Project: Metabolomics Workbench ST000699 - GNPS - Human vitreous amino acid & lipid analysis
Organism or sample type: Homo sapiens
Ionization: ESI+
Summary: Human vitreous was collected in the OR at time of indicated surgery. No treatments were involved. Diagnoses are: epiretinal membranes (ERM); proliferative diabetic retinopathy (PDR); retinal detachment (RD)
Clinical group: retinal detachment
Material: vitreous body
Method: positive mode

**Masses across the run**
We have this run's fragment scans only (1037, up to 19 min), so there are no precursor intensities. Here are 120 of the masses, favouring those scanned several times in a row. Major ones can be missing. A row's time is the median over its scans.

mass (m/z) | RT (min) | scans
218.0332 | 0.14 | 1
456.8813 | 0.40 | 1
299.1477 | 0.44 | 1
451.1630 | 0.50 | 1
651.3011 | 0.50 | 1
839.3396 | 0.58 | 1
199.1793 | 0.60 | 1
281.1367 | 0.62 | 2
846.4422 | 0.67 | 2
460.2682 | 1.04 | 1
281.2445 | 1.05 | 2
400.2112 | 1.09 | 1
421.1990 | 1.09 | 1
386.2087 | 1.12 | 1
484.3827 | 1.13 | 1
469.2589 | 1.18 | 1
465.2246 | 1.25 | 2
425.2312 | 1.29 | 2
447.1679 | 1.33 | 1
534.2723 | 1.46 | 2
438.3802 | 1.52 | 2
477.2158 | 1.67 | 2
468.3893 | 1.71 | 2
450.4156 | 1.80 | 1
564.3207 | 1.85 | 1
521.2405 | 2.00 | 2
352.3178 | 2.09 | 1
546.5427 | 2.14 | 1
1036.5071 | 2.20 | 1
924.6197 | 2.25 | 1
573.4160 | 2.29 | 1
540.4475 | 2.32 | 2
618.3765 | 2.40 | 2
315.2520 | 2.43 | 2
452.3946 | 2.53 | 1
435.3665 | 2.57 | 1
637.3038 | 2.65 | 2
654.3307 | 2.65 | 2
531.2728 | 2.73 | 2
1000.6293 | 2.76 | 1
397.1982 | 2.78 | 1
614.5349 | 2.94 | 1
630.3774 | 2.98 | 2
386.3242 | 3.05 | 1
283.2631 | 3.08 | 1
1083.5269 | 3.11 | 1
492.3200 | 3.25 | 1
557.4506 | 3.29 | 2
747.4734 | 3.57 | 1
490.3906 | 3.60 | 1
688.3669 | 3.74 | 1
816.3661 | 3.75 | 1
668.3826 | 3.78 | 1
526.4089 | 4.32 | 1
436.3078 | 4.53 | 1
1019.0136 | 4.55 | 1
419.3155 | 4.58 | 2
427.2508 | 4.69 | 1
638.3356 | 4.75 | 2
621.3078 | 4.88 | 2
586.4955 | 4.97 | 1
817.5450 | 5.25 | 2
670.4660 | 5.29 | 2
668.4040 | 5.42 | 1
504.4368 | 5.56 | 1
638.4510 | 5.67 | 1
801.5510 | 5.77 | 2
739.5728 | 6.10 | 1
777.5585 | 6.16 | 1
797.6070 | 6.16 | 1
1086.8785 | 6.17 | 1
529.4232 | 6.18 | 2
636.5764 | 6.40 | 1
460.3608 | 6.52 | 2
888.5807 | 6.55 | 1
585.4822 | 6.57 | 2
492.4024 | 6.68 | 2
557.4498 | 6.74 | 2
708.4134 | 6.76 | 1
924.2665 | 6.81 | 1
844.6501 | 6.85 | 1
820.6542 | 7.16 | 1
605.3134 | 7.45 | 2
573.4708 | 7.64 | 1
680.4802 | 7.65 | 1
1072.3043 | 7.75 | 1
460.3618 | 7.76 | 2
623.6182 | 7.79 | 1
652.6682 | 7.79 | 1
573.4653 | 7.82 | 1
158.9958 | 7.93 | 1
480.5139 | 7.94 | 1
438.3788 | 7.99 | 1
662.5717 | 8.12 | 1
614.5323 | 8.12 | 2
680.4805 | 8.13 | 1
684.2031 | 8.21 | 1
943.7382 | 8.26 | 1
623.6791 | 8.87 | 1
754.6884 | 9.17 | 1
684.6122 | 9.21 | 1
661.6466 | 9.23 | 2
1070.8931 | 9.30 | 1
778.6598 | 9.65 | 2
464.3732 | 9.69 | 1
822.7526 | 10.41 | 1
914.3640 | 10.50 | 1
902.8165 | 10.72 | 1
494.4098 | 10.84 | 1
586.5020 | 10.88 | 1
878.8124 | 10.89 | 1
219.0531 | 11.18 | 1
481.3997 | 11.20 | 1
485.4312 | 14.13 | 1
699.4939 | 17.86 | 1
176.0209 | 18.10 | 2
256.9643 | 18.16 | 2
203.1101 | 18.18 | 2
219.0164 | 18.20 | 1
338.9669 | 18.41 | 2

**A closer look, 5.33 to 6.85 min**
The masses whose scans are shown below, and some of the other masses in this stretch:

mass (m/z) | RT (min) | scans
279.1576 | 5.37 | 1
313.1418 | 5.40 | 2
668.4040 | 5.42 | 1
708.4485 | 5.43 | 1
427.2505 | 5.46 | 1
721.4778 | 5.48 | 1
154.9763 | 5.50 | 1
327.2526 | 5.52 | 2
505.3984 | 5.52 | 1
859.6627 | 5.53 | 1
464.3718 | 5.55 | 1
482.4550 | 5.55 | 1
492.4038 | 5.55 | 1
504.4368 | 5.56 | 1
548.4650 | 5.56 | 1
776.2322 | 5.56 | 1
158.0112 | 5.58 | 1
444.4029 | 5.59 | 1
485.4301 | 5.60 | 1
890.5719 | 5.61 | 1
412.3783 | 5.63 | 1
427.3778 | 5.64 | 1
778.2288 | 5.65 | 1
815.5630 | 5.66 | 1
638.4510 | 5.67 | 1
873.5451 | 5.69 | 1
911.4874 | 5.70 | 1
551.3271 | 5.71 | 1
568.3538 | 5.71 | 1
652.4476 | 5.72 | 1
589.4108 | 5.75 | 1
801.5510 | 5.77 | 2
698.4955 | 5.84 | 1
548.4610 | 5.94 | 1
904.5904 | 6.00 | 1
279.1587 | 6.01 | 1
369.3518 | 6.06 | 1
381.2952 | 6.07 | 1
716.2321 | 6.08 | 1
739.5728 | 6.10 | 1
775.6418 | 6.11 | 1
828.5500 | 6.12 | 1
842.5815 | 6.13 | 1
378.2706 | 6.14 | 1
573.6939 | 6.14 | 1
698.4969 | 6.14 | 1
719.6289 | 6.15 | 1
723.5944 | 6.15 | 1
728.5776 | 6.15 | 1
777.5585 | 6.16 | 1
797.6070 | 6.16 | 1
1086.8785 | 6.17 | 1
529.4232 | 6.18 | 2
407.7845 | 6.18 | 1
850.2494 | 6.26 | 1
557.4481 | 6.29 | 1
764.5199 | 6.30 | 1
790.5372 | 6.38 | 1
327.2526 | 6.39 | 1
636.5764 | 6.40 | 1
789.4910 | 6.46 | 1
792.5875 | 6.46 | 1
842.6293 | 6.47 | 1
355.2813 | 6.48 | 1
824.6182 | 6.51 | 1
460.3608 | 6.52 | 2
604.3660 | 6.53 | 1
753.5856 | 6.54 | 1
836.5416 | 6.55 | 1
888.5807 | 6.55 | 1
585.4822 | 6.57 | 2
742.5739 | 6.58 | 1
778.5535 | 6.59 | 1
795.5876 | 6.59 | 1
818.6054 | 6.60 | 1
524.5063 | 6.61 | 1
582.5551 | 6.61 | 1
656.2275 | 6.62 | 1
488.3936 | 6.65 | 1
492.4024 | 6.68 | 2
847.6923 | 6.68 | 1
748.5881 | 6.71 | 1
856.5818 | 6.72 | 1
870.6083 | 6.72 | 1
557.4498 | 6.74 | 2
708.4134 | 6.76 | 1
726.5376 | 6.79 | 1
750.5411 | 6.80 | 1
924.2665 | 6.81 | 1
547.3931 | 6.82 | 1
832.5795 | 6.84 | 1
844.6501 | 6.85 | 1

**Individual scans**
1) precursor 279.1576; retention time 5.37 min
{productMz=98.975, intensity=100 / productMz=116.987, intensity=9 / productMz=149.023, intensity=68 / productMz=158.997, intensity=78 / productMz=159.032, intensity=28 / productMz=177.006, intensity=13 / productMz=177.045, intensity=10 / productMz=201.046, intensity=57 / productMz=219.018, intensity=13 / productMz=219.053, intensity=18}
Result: Reads as calcium adduct ion (CaC10H27N2O4+).

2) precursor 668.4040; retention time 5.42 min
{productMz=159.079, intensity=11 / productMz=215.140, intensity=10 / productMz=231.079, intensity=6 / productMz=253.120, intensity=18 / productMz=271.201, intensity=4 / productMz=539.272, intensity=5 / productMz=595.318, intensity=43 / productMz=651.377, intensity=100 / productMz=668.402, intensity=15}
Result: Precursor loses NH3 to 651.377. Candidate ion formulas, none certain: C41H54N3O5+ 0.24. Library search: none.

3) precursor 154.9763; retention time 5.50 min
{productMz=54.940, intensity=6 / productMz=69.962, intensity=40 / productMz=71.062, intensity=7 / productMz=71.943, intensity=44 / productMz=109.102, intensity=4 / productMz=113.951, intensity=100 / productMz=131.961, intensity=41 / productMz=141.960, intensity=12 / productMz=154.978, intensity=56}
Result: Likely inorganic or metal-containing ion.

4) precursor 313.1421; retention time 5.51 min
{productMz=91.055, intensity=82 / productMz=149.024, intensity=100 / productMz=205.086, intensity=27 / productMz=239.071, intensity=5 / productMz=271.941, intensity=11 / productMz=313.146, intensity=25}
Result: Likely Benzyl butyl phthalate, CCCCOC(=O)c1ccccc1C(=O)OCc1ccccc1 or a close isomer (C19H20O4, [M+H]+). Class: Benzene and substituted derivatives.
Possible structures for C19H20O4 [M+H]+ (probability): Benzyl butyl phthalate, CCCCOC(=O)c1ccccc1C(=O)OCc1ccccc1, p=0.45; other, p=0.55
Peak assignments: 91.055: C7H7+; 149.024: C8H5O3+ (C11H16O lost); 205.086: C12H13O3+ (C7H8O lost); 239.071: C15H11O3+ (C4H10O lost); 313.146: C19H21O4+ precursor

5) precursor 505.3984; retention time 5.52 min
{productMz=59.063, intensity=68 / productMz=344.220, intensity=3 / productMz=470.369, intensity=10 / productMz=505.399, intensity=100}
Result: The ion is C30H53N2O4+. This ion alone may not settle the call.

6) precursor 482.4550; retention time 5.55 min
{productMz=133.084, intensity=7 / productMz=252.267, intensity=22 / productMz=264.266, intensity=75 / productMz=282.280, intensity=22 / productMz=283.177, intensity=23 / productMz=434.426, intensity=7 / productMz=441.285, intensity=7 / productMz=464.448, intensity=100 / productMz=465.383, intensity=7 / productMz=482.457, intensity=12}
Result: Fragments are those of a ceramide. Mass fits Cer 18:1;O2/12:0, C30H59NO3, as [M+H]+.
Peak assignments: 252.267: C17H34N+; 264.266: C18H34N+; 282.280: C18H36NO+; 464.448: C30H58NO2+ (H2O lost); 482.457: C30H60NO3+ precursor

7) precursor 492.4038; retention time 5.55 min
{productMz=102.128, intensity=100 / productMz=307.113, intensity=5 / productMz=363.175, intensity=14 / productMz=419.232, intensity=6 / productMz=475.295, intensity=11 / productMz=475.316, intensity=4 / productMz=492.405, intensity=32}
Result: Small ions: 102.128 C6H16N+. Candidate ion formulas, none certain: C30H54NO4+ 0.37. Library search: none.

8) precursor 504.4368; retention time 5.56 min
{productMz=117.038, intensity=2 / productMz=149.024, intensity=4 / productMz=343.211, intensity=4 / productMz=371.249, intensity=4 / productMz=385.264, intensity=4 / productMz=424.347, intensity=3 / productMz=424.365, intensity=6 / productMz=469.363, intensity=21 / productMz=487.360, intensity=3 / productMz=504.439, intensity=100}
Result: Comes out with scan 6, and the two masses fit one molecule, C30H59NO3, as [M+H]+ there and [M+Na]+ here. So this ion is probably C30H59NNaO3+.

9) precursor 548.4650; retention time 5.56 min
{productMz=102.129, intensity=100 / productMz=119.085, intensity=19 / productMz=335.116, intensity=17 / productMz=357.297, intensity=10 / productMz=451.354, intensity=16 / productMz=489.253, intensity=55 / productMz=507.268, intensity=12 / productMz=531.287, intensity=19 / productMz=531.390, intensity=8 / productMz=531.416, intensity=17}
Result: Small ions: 119.085 C9H11+, 102.129 C6H16N+. No confident formula. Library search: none.

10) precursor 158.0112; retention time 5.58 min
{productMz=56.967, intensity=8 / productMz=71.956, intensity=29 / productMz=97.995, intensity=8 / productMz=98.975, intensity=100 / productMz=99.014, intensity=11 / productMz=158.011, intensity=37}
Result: Likely inorganic or metal-containing ion.

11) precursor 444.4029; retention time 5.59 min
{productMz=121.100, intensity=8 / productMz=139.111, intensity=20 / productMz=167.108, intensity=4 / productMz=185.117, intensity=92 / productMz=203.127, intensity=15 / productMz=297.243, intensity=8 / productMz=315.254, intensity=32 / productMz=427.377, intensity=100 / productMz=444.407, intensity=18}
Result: C26H54NO4+; most likely C26H50O4 as [M+NH4]+. No structure assigned.
Peak assignments: 121.100: C9H13+; 139.111: C9H15O+; 185.117: C10H17O3+; 203.127: C10H19O4+; 315.254: C18H35O4+ (C8H19N lost); 427.377: C26H51O4+ (NH3 lost); 444.407: C26H54NO4+ precursor

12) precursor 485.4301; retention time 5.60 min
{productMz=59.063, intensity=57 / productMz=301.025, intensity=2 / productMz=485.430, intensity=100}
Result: The ion is C28H57N2O4+. This ion alone may not settle the call.

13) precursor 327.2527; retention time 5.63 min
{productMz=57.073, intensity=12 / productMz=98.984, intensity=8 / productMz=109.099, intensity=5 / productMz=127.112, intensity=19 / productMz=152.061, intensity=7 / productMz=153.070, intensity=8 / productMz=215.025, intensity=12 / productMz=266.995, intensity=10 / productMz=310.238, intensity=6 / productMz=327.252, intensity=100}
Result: Tentative composition C19H35O4+. This scan alone may not settle the call.

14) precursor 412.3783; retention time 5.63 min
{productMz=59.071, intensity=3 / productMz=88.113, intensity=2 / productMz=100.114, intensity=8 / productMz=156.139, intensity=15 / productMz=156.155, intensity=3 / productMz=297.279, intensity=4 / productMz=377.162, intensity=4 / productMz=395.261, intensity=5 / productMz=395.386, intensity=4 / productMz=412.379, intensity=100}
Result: Tentative composition C25H50NO3+.

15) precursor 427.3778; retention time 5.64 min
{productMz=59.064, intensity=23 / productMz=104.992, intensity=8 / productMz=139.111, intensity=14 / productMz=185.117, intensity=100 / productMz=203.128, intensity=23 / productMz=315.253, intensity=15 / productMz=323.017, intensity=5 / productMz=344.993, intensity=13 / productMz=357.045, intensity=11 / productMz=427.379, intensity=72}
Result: Elutes with scan 11, and together they fit one molecule, C26H50O4, as [M+NH4]+ there and [M+H]+ here. That would make the ion C26H51O4+.
Possible structures for C26H50O4 [M+H]+ (probability): bis (2ethylhexyl) sebacate, CCCCC(CC)COC(=O)CCCCCCCCC(=O)OCC(CC)CCCC, p=0.11; other, p=0.89
Peak assignments: 139.111: C9H15O+; 185.117: C10H17O3+; 203.128: C10H19O4+; 315.253: C18H35O4+ (C8H16 lost); 427.379: C26H51O4+ precursor

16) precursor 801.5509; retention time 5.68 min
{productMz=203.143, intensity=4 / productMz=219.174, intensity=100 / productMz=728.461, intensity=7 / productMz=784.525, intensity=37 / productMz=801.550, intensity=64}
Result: [M+NH4]+ of C48H69N3O6; best candidate, uncertain: Irganox 3114, CC(C)(C)c1cc(Cn2c(=O)n(Cc3cc(C(C)(C)C)c(O)c(C(C)(C)C)c3)c(=O)n(Cc3cc(C(C)(C)C)c(O)c(C(C)(C)C)c3)c2=O)cc(C(C)(C)C)c1O.
Possible structures for C48H69N3O6 [M+NH4]+ (probability): Irganox 3114, CC(C)(C)c1cc(Cn2c(=O)n(Cc3cc(C(C)(C)C)c(O)c(C(C)(C)C)c3)c(=O)n(Cc3cc(C(C)(C)C)c(O)c(C(C)(C)C)c3)c2=O)cc(C(C)(C)C)c1O, p=0.66; other, p=0.34
Peak assignments: 203.143: C14H19O+; 219.174: C15H23O+; 728.461: C44H62N3O6+ (C4H11N lost); 784.525: C48H70N3O6+ (NH3 lost); 801.550: C48H73N4O6+ precursor

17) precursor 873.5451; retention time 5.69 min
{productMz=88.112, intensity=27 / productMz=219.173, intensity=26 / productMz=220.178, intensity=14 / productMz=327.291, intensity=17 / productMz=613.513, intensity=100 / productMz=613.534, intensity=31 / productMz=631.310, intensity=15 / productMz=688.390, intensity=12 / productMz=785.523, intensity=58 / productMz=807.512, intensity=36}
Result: Probably PI 37:4, C46H81O13P, as [M+H]+.
Peak assignments: 219.173: C15H23O+; 327.291: C20H39O3+; 807.512: C45H76O10P+

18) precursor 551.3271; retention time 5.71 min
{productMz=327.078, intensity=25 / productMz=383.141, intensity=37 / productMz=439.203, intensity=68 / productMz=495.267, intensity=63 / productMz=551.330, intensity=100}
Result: [M+H]+ of C34H47O4P; best candidate, uncertain: bis(2,4-ditert-butylphenyl) phenyl phosphate, CC(C)(C)c1ccc(OP(=O)(Oc2ccccc2)Oc2ccc(C(C)(C)C)cc2C(C)(C)C)c(C(C)(C)C)c1.
Possible structures for C34H47O4P [M+H]+ (probability): bis(2,4-ditert-butylphenyl) phenyl phosphate, CC(C)(C)c1ccc(OP(=O)(Oc2ccccc2)Oc2ccc(C(C)(C)C)cc2C(C)(C)C)c(C(C)(C)C)c1, p=0.55; other, p=0.45
Peak assignments: 327.078: C18H16O4P+; 383.141: C22H24O4P+ (C12H24 lost); 439.203: C26H32O4P+ (C8H16 lost); 495.267: C30H40O4P+ (C4H8 lost); 551.330: C34H48O4P+ precursor

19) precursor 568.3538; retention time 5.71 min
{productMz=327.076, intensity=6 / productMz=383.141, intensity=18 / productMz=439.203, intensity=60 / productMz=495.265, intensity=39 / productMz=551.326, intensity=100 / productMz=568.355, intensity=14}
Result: Elutes with scan 18, and together they fit one molecule, C34H47O4P, as [M+H]+ there and [M+NH4]+ here. So this ion is probably C34H51NO4P+.
Possible structures for C34H47O4P [M+NH4]+ (probability): bis(2,4-ditert-butylphenyl) phenyl phosphate, CC(C)(C)c1ccc(OP(=O)(Oc2ccccc2)Oc2ccc(C(C)(C)C)cc2C(C)(C)C)c(C(C)(C)C)c1, p=0.22; CC(C)(C)c1ccc(OP(=O)(Oc2ccc(C(C)(C)C)cc2)Oc2ccc(C(C)(C)C)cc2C(C)(C)C)cc1 (in silico), p=0.12; other, p=0.66
Peak assignments: 327.076: C18H16O4P+; 383.141: C22H24O4P+ (C12H27N lost); 439.203: C26H32O4P+ (C8H19N lost); 495.265: C30H40O4P+ (C4H11N lost); 551.326: C34H48O4P+ (NH3 lost); 568.355: C34H51NO4P+ precursor

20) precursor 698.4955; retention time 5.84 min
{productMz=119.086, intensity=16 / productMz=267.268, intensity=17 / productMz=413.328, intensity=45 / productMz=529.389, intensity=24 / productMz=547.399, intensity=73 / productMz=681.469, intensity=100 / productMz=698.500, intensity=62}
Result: Tentative composition C42H68NO7+.
Possible structures for C42H64O7 [M+NH4]+ (probability): CCCCCCCCCCCCCCCCCC(=O)OCC(O)C1OC(c2ccc(C)c(C)c2)OC2COC(c3ccc(C)c(C)c3)OC21, p=0.23; other, p=0.77
Peak assignments: 119.086: C9H11+; 267.268: C18H35O+; 413.328: C24H45O5+; 529.389: C33H53O5+ (C9H15NO2 lost); 547.399: C33H55O6+ (C9H13NO lost); 681.469: C42H65O7+ (NH3 lost); 698.500: C42H68NO7+ precursor

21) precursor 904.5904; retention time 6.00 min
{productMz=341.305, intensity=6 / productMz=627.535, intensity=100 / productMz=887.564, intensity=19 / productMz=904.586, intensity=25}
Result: C47H87NO13P+; most likely C47H83O13P as [M+NH4]+. No structure assigned. Class: Glycerophospholipids.
Peak assignments: 341.305: C21H41O3+; 627.535: C41H71O4+; 887.564: C47H84O13P+ (NH3 lost); 904.586: C47H87NO13P+ precursor

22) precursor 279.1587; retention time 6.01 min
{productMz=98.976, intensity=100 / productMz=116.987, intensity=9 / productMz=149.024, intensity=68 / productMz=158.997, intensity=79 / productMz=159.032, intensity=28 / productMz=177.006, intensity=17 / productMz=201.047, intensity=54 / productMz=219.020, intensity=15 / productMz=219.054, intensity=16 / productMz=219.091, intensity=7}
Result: Reads as calcium adduct ion (CaC10H27N2O4+).

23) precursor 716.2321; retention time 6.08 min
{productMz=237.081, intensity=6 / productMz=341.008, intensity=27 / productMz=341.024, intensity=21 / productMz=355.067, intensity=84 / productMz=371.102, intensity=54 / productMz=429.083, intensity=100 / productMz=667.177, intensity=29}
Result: Candidate ion formulas, none certain: C38H38NO13+ 0.29. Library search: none.

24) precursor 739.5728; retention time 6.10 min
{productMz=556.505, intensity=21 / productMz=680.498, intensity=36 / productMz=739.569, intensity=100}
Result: C40H81N2NaO6P+; most likely C40H81N2O6P as [M+Na]+. No structure assigned.
Peak assignments: 680.498: C37H72NNaO6P+ (C3H9N lost); 739.569: C40H81N2NaO6P+ precursor

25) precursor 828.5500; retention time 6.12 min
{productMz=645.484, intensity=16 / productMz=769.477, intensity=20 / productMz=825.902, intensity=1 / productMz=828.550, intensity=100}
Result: C46H80NNaO8P+; most likely C46H80NO8P as [M+Na]+. No structure assigned.
Peak assignments: 769.477: C43H71NaO8P+ (C3H9N lost); 828.550: C46H80NNaO8P+ precursor

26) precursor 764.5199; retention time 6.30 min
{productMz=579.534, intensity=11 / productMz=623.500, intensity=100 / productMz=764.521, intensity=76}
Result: The ion is C43H75NO8P+.

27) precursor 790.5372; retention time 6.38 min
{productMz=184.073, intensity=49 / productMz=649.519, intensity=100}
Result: Tentative composition C45H77NO8P+.
Peak assignments: 184.073: C5H15NO4P+; 649.519: C43H69O4+ (C2H8NO4P lost)

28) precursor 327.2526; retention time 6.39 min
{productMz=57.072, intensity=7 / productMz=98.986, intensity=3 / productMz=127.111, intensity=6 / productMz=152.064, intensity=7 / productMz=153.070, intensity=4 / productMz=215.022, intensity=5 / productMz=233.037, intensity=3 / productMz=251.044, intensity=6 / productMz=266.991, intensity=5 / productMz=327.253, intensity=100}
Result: Tentative composition C19H35O4+. The call may need more than this one scan.

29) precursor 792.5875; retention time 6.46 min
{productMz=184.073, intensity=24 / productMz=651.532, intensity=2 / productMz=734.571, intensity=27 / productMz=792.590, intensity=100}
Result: Tentative composition C46H83NO7P+.

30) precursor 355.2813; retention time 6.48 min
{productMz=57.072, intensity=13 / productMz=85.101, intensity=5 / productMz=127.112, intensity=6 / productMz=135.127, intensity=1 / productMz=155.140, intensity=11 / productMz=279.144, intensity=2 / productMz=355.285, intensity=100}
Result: Tentative composition C21H39O4+. This scan alone may not settle the call.

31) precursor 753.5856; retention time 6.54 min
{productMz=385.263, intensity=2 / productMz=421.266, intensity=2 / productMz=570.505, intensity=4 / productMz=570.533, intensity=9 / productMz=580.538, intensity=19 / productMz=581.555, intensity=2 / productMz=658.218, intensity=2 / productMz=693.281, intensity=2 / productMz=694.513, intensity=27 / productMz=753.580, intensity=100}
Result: Probably SM 36:1;O2, C41H83N2O6P, as [M+Na]+. This scan alone may not settle the call.
Peak assignments: 694.513: C38H74NNaO6P+ (C3H9N lost); 753.580: C41H83N2NaO6P+ precursor

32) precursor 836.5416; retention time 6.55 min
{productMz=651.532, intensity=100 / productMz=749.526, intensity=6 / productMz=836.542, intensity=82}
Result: Level 3: PS 40:6 | C46H78NO10P | [M+H]+. Sum composition; the individual chains are not resolved.

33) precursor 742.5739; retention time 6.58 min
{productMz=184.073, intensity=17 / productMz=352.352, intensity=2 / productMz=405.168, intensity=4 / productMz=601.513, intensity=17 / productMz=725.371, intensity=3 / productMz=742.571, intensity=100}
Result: [M+H]+ of PC O-34:3, C42H80NO7P (rule-based lipid annotation).
Peak assignments: 184.073: C5H15NO4P+; 742.571: C42H81NO7P+ precursor

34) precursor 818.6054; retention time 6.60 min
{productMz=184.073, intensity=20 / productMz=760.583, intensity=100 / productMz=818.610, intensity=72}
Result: Tentative composition C48H85NO7P+. This scan alone may not settle the call.

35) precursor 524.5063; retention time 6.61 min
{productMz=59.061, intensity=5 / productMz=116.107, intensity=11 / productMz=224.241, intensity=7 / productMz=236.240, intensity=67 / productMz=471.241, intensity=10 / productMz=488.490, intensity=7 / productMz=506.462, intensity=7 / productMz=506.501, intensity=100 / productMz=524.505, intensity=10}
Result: Tentative composition C33H66NO3+. This scan alone may not settle the call.

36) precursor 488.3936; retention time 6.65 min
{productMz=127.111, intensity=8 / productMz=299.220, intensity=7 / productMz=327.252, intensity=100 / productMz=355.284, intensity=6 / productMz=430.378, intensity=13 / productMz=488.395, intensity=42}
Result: Tentative composition C27H54NO6+.
Peak assignments: 127.111: C8H15O+; 299.220: C17H31O4+ (C10H23NO2 lost); 327.252: C19H35O4+ (C8H19NO2 lost); 355.284: C21H39O4+ (C6H15NO2 lost); 488.395: C27H54NO6+ precursor

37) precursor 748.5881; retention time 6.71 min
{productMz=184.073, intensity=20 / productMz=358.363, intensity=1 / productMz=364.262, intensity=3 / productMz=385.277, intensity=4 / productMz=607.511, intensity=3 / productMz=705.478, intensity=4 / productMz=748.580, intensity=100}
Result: phosphatidylcholine; PC 33:0; C41H82NO8P; [M+H]+.
Peak assignments: 184.073: C5H15NO4P+; 748.580: C41H83NO8P+ precursor

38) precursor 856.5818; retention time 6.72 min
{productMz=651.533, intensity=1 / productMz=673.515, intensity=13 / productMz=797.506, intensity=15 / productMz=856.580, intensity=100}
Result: C48H84NNaO8P+; most likely C48H84NO8P as [M+Na]+. No structure assigned. Class: Glycerophospholipids.
Peak assignments: 797.506: C45H75NaO8P+ (C3H9N lost); 856.580: C48H84NNaO8P+ precursor

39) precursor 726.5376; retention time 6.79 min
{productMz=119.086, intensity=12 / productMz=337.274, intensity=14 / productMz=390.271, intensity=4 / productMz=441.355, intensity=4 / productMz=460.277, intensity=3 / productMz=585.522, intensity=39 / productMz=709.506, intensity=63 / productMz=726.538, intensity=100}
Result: Tentative composition C41H77NO7P+.
Peak assignments: 119.086: C9H11+; 337.274: C21H37O3+; 585.522: C39H69O3+ (C2H8NO4P lost); 726.538: C41H77NO7P+ precursor

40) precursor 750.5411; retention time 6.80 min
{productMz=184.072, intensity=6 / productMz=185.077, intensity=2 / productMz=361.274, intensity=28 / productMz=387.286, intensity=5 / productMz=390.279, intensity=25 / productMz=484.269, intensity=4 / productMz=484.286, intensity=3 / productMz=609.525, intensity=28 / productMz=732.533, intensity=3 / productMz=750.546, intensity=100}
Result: The ion is C43H77NO7P+.
Peak assignments: 184.072: C5H15NO4P+; 361.274: C23H37O3+; 387.286: C25H39O3+; 484.286: C25H43NO6P+; 609.525: C41H69O3+ (C2H8NO4P lost); 732.533: C43H75NO6P+ (H2O lost); 750.546: C43H77NO7P+ precursor

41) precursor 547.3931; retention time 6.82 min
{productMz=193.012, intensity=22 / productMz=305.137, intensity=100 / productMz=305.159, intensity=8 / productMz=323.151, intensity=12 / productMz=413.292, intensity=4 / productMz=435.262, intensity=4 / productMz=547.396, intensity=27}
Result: C33H55O6+; most likely C33H54O6 as [M+H]+. No structure assigned. Class: Benzene and substituted derivatives.
Peak assignments: 193.012: C9H5O5+; 305.137: C17H21O5+; 323.151: C17H23O6+; 413.292: C23H41O6+ (C10H14 lost); 547.396: C33H55O6+ precursor

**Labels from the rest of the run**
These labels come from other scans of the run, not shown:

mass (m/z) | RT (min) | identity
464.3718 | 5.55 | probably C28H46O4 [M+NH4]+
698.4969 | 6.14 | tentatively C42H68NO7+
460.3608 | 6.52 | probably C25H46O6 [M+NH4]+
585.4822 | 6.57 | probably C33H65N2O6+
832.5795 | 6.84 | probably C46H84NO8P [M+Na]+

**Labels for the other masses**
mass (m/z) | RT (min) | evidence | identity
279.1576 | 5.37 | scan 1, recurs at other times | probably a calcium adduct ion (perhaps background, or a peak's tail)
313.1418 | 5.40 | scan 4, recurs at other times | likely Benzyl butyl phthalate or an isomer, C19H20O4 [M+H]+, usually a lab contaminant (perhaps background, or a peak's tail)
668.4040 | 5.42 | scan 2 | unknown
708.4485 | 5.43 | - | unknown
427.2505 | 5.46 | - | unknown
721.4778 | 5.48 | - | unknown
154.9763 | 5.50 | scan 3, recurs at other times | probably an inorganic or metal-containing ion (perhaps background, or a peak's tail)
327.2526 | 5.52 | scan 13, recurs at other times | tentatively C19H35O4+ (perhaps background, or a peak's tail)
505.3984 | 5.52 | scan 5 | probably C30H53N2O4+
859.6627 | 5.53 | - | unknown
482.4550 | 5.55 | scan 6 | Cer 18:1;O2/12:0, C30H59NO3 [M+H]+
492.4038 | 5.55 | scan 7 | unknown
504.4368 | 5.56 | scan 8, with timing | probably [M+Na]+ of the molecule that gives 482.4550 (Cer 18:1;O2/12:0)
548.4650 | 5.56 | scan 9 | unknown
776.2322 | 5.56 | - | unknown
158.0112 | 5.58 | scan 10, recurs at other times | probably an inorganic or metal-containing ion (perhaps background, or a peak's tail)
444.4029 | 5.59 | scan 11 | probably C26H50O4 [M+NH4]+
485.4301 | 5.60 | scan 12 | probably C28H57N2O4+
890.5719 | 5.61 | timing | probably [M+NH4]+ of the molecule that gives 873.5451 (likely PI 37:4)
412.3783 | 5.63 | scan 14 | tentatively C25H50NO3+
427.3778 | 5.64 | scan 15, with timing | probably [M+H]+ of the molecule that gives 444.4029 (C26H50O4)
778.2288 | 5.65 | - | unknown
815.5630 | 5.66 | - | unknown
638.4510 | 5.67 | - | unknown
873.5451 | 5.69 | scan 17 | likely PI 37:4, C46H81O13P [M+H]+
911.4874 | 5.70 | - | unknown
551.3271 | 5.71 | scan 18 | tentatively bis(2,4-ditert-butylphenyl) phenyl phosphate, C34H47O4P [M+H]+, usually a lab contaminant
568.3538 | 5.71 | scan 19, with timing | probably [M+NH4]+ of the molecule that gives 551.3271 (tentatively bis(2,4-ditert-butylphenyl) phenyl phosphate), usually a lab contaminant
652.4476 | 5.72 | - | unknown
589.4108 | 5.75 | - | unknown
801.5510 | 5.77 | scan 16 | tentatively Irganox 3114, C48H69N3O6 [M+NH4]+, usually a lab contaminant
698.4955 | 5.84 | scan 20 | tentatively C42H68NO7+
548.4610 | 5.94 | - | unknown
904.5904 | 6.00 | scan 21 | probably C47H83O13P [M+NH4]+
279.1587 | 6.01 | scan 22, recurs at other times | probably a calcium adduct ion (perhaps background, or a peak's tail)
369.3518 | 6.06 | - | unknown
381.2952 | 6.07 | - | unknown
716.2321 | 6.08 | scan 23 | unknown
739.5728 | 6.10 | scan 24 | probably C40H81N2O6P [M+Na]+
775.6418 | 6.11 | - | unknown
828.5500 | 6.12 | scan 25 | probably C46H80NO8P [M+Na]+
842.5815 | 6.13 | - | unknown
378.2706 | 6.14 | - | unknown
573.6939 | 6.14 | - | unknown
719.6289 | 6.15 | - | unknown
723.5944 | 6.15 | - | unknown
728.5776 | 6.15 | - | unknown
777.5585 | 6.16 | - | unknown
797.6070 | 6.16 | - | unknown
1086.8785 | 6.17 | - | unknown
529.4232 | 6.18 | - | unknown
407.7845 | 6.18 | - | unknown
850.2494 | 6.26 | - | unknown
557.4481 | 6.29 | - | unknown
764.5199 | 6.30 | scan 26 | probably C43H75NO8P+
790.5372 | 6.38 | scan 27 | tentatively C45H77NO8P+
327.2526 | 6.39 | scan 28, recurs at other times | tentatively C19H35O4+ (perhaps background, or a peak's tail)
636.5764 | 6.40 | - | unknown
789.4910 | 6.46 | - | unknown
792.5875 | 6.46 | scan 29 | tentatively C46H83NO7P+
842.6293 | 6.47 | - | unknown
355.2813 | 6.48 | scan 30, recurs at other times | tentatively C21H39O4+ (perhaps background, or a peak's tail)
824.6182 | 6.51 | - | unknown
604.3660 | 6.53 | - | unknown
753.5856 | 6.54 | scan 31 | likely SM 36:1;O2, C41H83N2O6P [M+Na]+
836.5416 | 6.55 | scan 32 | PS 40:6, C46H78NO10P [M+H]+
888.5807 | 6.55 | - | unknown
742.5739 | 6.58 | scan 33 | PC O-34:3, C42H80NO7P [M+H]+
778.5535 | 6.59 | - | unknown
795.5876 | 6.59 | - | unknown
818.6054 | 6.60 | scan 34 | tentatively C48H85NO7P+
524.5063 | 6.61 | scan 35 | tentatively C33H66NO3+
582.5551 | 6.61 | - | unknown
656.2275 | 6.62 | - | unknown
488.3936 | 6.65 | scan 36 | tentatively C27H54NO6+
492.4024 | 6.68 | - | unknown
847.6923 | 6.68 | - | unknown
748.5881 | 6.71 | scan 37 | PC 33:0, C41H82NO8P [M+H]+
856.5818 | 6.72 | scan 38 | probably C48H84NO8P [M+Na]+
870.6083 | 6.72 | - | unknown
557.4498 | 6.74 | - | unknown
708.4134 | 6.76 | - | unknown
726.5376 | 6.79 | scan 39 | tentatively C41H77NO7P+
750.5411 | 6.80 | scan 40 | C43H77NO7P+
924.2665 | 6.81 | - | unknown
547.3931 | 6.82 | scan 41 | probably C33H54O6 [M+H]+
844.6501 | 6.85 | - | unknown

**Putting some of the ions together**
- At 5.55 min, 2 masses probably come from one molecule, Cer 18:1;O2/12:0 (C30H59NO3): 482.4550 [M+H]+ and 504.4368 [M+Na]+.
- At 5.59 min, 2 masses probably come from one molecule, C26H50O4: 444.4029 [M+NH4]+ and 427.3778 [M+H]+.
- At 5.69 min, 2 masses probably come from one molecule, likely PI 37:4 (C46H81O13P): 873.5451 [M+H]+ and 890.5719 [M+NH4]+.
- At 5.71 min, 2 masses probably come from one molecule, tentatively bis(2,4-ditert-butylphenyl) phenyl phosphate (C34H47O4P), usually a lab contaminant: 551.3271 [M+H]+ and 568.3538 [M+NH4]+.